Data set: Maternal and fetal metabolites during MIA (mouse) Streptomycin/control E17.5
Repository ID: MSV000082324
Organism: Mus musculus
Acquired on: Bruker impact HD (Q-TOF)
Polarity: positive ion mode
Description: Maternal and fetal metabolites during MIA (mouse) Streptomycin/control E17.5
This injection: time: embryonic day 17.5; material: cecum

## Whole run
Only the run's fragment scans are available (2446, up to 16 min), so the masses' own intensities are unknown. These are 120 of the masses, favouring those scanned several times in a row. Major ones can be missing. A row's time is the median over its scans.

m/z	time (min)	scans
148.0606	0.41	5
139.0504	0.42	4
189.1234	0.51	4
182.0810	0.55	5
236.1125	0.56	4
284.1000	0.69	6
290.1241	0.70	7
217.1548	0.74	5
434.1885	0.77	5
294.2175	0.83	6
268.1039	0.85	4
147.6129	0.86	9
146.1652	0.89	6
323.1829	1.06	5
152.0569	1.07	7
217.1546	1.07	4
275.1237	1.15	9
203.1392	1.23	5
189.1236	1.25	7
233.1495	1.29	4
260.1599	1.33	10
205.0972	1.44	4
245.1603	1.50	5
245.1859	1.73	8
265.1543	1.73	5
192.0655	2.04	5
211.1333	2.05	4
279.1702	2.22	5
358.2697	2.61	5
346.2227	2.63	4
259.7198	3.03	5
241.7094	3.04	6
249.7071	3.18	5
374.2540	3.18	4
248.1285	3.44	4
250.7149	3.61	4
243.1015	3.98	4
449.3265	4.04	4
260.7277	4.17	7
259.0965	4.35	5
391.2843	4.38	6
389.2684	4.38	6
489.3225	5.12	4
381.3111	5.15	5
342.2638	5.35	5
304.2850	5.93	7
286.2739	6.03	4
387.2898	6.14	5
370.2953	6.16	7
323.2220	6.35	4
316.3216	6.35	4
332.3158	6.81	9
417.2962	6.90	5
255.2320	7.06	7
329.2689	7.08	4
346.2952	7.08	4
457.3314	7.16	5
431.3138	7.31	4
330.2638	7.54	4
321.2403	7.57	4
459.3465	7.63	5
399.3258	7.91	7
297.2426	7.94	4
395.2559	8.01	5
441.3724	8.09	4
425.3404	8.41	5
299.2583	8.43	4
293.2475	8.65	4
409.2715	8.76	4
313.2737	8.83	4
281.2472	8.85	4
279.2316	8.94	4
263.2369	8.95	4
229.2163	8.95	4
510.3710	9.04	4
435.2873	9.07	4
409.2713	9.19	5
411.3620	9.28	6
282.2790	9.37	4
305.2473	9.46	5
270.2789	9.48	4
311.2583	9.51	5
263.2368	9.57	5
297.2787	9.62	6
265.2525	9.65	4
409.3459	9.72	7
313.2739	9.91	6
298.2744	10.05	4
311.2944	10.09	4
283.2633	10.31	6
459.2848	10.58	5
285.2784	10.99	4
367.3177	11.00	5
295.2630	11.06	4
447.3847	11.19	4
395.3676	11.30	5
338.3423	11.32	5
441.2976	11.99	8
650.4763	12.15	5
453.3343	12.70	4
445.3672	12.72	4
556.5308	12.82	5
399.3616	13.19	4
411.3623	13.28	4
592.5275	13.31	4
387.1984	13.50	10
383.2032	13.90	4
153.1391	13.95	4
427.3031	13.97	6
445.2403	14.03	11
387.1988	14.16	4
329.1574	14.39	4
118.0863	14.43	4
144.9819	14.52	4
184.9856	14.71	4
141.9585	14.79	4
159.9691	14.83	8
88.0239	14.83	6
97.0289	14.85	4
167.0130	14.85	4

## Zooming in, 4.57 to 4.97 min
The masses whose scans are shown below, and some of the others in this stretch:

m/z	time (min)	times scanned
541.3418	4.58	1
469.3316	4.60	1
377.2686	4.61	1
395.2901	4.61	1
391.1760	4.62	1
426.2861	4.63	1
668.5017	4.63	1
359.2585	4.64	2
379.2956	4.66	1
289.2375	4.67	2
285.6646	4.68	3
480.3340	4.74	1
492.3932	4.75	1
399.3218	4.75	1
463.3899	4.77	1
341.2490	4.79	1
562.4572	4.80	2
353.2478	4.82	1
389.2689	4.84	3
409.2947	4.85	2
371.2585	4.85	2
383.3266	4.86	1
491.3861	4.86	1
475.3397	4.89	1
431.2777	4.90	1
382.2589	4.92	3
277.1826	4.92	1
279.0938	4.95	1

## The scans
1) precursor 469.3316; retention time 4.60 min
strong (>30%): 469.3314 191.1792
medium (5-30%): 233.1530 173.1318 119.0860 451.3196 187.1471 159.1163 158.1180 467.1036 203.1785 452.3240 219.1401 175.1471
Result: Ion formula C30H45O4+; adduct and structure open.

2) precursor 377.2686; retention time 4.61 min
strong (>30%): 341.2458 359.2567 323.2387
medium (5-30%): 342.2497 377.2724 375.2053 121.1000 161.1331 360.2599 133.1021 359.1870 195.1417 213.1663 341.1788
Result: Ion formula C23H37O4+; adduct and structure open. This scan alone may not settle the call.

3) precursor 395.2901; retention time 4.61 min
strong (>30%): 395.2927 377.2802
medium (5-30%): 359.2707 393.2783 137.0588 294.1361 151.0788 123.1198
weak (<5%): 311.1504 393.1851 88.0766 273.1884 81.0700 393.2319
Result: Ion formula probably C22H39N2O4+. Estimated probability 0.85.
Peaks: 81.0700 C6H9+; 88.0766 C4H10NO+; 137.0588 C8H9O2+; 359.2707 C22H35N2O2+; 377.2802 C22H37N2O3+; 395.2927 C22H39N2O4+ precursor

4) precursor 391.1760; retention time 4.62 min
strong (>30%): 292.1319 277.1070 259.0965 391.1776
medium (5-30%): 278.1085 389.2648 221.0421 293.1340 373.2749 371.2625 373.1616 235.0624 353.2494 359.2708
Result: Ion formula probably C21H27O7+.

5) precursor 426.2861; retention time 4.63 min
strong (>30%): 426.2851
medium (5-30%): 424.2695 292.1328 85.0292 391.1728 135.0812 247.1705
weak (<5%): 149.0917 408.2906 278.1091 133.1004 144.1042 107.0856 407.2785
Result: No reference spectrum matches. No confident formula. Fragments with one fitting formula: 149.0917 C5H13N2O3+, 107.0856 C8H11+.

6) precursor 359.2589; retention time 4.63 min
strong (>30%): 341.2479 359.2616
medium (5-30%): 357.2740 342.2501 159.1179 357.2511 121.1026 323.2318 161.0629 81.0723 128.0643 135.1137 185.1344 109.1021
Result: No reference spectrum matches. Formula candidates: C23H35O3+, score 0.58. Under C23H35O3+: peaks explained: 341.2479 C23H33O2+, 109.1021 C8H13+. Mass differences fit H2O to 341.2479.

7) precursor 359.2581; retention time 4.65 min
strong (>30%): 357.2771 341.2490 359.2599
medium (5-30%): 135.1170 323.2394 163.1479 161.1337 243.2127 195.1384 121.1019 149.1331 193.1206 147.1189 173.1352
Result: Ion C23H35O3+, likely [M+H]+ of C23H34O3; structure open.

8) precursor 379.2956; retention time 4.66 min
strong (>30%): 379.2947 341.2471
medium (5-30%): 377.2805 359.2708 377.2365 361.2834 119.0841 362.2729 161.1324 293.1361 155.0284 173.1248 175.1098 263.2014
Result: Ion formula probably C22H39N2O3+.

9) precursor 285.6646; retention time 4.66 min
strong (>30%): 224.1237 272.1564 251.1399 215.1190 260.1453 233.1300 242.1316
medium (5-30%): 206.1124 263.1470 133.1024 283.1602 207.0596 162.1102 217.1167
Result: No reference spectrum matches. No confident formula.

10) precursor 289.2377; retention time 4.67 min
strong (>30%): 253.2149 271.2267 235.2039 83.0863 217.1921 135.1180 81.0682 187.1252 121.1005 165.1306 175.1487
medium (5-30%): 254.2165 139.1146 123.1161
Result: Ion formula probably C16H33O4+. Much of the strong signal is not assigned to this ion.

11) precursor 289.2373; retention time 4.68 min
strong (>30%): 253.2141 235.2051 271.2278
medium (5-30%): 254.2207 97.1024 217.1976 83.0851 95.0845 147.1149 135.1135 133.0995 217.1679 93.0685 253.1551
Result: Ion formula probably C16H33O4+.

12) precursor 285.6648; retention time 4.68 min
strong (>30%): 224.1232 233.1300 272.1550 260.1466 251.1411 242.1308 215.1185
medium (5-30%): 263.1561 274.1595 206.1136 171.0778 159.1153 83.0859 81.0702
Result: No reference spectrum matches. No confident formula. Fragments with one fitting formula: 83.0859 C6H11+, 81.0702 C6H9+.

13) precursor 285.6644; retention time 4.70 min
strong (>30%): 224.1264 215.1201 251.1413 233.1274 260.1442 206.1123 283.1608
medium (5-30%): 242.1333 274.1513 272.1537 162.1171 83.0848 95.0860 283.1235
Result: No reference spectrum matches. No confident formula.

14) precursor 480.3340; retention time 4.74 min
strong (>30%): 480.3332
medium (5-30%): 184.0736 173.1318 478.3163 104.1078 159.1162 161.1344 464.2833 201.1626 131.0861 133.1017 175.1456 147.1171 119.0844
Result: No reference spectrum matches. No confident formula. Fragments with one fitting formula: 147.1171 C11H15+, 133.1017 C10H13+, 131.0861 C10H11+.

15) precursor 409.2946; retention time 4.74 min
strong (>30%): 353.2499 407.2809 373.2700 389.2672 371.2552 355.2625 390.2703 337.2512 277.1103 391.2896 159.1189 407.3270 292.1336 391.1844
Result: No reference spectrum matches. No confident formula. Mass differences fit 3 H2O to 355.2625.

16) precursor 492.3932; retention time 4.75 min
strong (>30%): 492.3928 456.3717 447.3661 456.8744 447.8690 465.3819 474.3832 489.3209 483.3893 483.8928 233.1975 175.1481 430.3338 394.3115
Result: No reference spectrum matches. No confident formula. Mass differences fit H2O to 474.3832, HCN to 465.3819, 2 H2O to 456.3717.

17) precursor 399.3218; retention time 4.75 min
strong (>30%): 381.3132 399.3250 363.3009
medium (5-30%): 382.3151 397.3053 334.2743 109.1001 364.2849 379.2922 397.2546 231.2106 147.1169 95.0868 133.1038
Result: Ion C22H43N2O4+, likely [M+H]+ of C22H42N2O4; structure open.

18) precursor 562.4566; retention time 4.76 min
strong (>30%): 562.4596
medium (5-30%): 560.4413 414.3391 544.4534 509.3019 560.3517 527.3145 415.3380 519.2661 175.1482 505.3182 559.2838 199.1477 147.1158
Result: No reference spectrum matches. No confident formula.

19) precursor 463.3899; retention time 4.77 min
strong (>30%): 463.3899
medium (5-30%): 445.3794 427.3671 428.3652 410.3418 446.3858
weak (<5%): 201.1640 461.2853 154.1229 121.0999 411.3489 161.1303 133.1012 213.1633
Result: Ion C28H51N2O3+, likely [M+H]+ of C28H50N2O3; structure open. Estimated probability 0.95. Class: Steroids and steroid derivatives.
Peaks: 133.1012 C10H13+; 154.1229 C9H16NO+; 201.1640 C15H21+; 213.1633 C16H21+; 410.3418 C28H44NO+; 427.3671 C28H47N2O+; 445.3794 C28H49N2O2+; 446.3858 C28H50N2O2+•; 463.3899 C28H51N2O3+ precursor

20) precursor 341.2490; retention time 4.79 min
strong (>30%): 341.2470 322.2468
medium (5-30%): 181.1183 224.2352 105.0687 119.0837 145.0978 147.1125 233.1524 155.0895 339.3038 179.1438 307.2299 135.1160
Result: Ion formula probably C23H33O2+. This scan alone may not settle the call.

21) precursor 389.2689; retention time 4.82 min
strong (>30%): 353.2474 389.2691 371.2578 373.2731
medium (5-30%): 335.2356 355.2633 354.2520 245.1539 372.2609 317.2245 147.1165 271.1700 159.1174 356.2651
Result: Ion formula C24H37O4+; adduct and structure open. Estimated probability 1.00. Class: Steroids and steroid derivatives.
Peaks: 147.1165 C11H15+; 159.1174 C12H15+; 245.1539 C16H21O2+; 271.1700 C18H23O2+; 353.2474 C24H33O2+; 371.2578 C24H35O3+; 389.2691 C24H37O4+ precursor

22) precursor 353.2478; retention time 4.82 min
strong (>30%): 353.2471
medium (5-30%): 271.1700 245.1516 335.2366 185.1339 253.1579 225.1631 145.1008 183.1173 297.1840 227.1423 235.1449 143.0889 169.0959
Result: Ion formula C24H33O2+; adduct and structure open. May be an in-source fragment.

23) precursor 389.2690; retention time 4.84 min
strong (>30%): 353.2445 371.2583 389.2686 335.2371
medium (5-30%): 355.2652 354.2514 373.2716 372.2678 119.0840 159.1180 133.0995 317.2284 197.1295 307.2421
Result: Ion formula C24H37O4+; adduct and structure open. This scan alone may not settle the call.

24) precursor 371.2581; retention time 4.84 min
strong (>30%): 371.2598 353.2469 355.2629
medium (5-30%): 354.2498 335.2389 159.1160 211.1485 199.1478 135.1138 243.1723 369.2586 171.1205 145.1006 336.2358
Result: Ion formula C24H35O3+; adduct and structure open.

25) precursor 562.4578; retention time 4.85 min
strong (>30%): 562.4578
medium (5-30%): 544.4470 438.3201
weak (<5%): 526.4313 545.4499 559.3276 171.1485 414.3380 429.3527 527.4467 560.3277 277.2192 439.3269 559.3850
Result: Ion formula probably C33H60N3O4+. Estimated probability 0.61.
Peaks: 171.1485 C9H19N2O+; 414.3380 C27H44NO2+; 429.3527 C32H45+; 527.4467 C33H57N3O2+•; 544.4470 C33H58N3O3+; 562.4578 C33H60N3O4+ precursor

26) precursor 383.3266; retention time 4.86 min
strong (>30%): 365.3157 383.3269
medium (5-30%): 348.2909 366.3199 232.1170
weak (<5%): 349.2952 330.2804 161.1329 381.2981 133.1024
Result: Ion C22H43N2O3+, likely [M+H]+ of C22H42N2O3; structure open. Estimated probability 0.96.
Peaks: 348.2909 C22H38NO2+; 365.3157 C22H41N2O2+; 383.3269 C22H43N2O3+ precursor

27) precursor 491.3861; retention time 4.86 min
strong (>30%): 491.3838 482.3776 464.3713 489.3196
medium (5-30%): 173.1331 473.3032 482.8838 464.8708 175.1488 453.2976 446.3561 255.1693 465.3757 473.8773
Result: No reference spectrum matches. No confident formula. Fragments with one fitting formula: 173.1331 C13H17+.

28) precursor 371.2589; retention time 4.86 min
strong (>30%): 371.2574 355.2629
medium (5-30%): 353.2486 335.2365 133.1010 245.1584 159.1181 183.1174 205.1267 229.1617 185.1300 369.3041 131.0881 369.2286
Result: Ion formula C24H35O3+; adduct and structure open.

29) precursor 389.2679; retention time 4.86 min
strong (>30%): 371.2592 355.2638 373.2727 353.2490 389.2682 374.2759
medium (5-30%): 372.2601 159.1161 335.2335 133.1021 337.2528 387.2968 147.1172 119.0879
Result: Ion formula C24H37O4+; adduct and structure open. This scan alone may not settle the call.

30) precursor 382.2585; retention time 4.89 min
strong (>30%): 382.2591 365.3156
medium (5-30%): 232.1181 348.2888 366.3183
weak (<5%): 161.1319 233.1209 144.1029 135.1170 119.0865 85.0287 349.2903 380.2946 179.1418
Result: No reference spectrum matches. No confident formula. Fragments with one fitting formula: 135.1170 C10H15+, 85.0287 C4H5O2+.

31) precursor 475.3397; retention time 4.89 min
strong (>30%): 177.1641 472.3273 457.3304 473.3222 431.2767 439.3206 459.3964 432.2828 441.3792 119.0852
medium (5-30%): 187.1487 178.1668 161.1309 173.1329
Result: Ion formula probably C27H48NaO5+.

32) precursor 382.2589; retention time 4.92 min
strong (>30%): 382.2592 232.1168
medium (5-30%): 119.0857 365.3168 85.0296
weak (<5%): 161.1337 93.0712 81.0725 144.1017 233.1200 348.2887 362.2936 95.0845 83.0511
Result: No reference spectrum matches. No confident formula. Fragments with one fitting formula: 144.1017 C7H14NO2+, 119.0857 C9H11+.

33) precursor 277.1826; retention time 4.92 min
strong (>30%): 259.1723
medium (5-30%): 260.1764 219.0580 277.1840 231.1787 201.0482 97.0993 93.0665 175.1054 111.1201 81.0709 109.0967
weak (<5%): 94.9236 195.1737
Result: Ion formula probably C14H29O3S+. Estimated probability 0.60.
Peaks: 195.1737 C13H23O+; 231.1787 C13H27OS+; 259.1723 C14H27O2S+; 277.1840 C14H29O3S+ precursor

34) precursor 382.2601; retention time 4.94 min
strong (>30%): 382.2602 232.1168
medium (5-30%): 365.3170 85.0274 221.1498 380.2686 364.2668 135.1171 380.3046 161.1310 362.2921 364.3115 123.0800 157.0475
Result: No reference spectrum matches. No confident formula. Fragments with one fitting formula: 135.1171 C10H15+.

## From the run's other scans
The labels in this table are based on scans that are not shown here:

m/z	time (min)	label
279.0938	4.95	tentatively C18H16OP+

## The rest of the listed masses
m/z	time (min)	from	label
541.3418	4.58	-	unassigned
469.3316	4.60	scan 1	probably C30H45O4+
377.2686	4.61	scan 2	probably C23H37O4+
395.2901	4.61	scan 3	tentatively C22H39N2O4+
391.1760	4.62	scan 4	tentatively C21H27O7+
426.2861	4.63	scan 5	unassigned
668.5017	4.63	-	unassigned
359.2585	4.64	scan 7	probably C23H34O3 [M+H]+
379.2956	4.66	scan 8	tentatively C22H39N2O3+
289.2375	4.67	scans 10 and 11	tentatively C16H33O4+ (the spectrum may be mixed)
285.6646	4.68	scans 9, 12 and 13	unassigned
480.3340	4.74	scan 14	unassigned
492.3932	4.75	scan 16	unassigned
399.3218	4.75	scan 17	probably C22H42N2O4 [M+H]+
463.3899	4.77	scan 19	probably C28H50N2O3 [M+H]+
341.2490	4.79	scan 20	tentatively C23H33O2+
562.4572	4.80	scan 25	tentatively C33H60N3O4+
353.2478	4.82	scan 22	probably C24H33O2+
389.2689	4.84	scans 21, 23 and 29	C24H37O4+
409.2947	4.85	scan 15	unassigned
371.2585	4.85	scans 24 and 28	probably C24H35O3+
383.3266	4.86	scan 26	probably C22H42N2O3 [M+H]+
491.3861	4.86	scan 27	unassigned
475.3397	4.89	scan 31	tentatively C27H48NaO5+
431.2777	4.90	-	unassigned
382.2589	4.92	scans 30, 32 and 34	unassigned
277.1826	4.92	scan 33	tentatively C14H29O3S+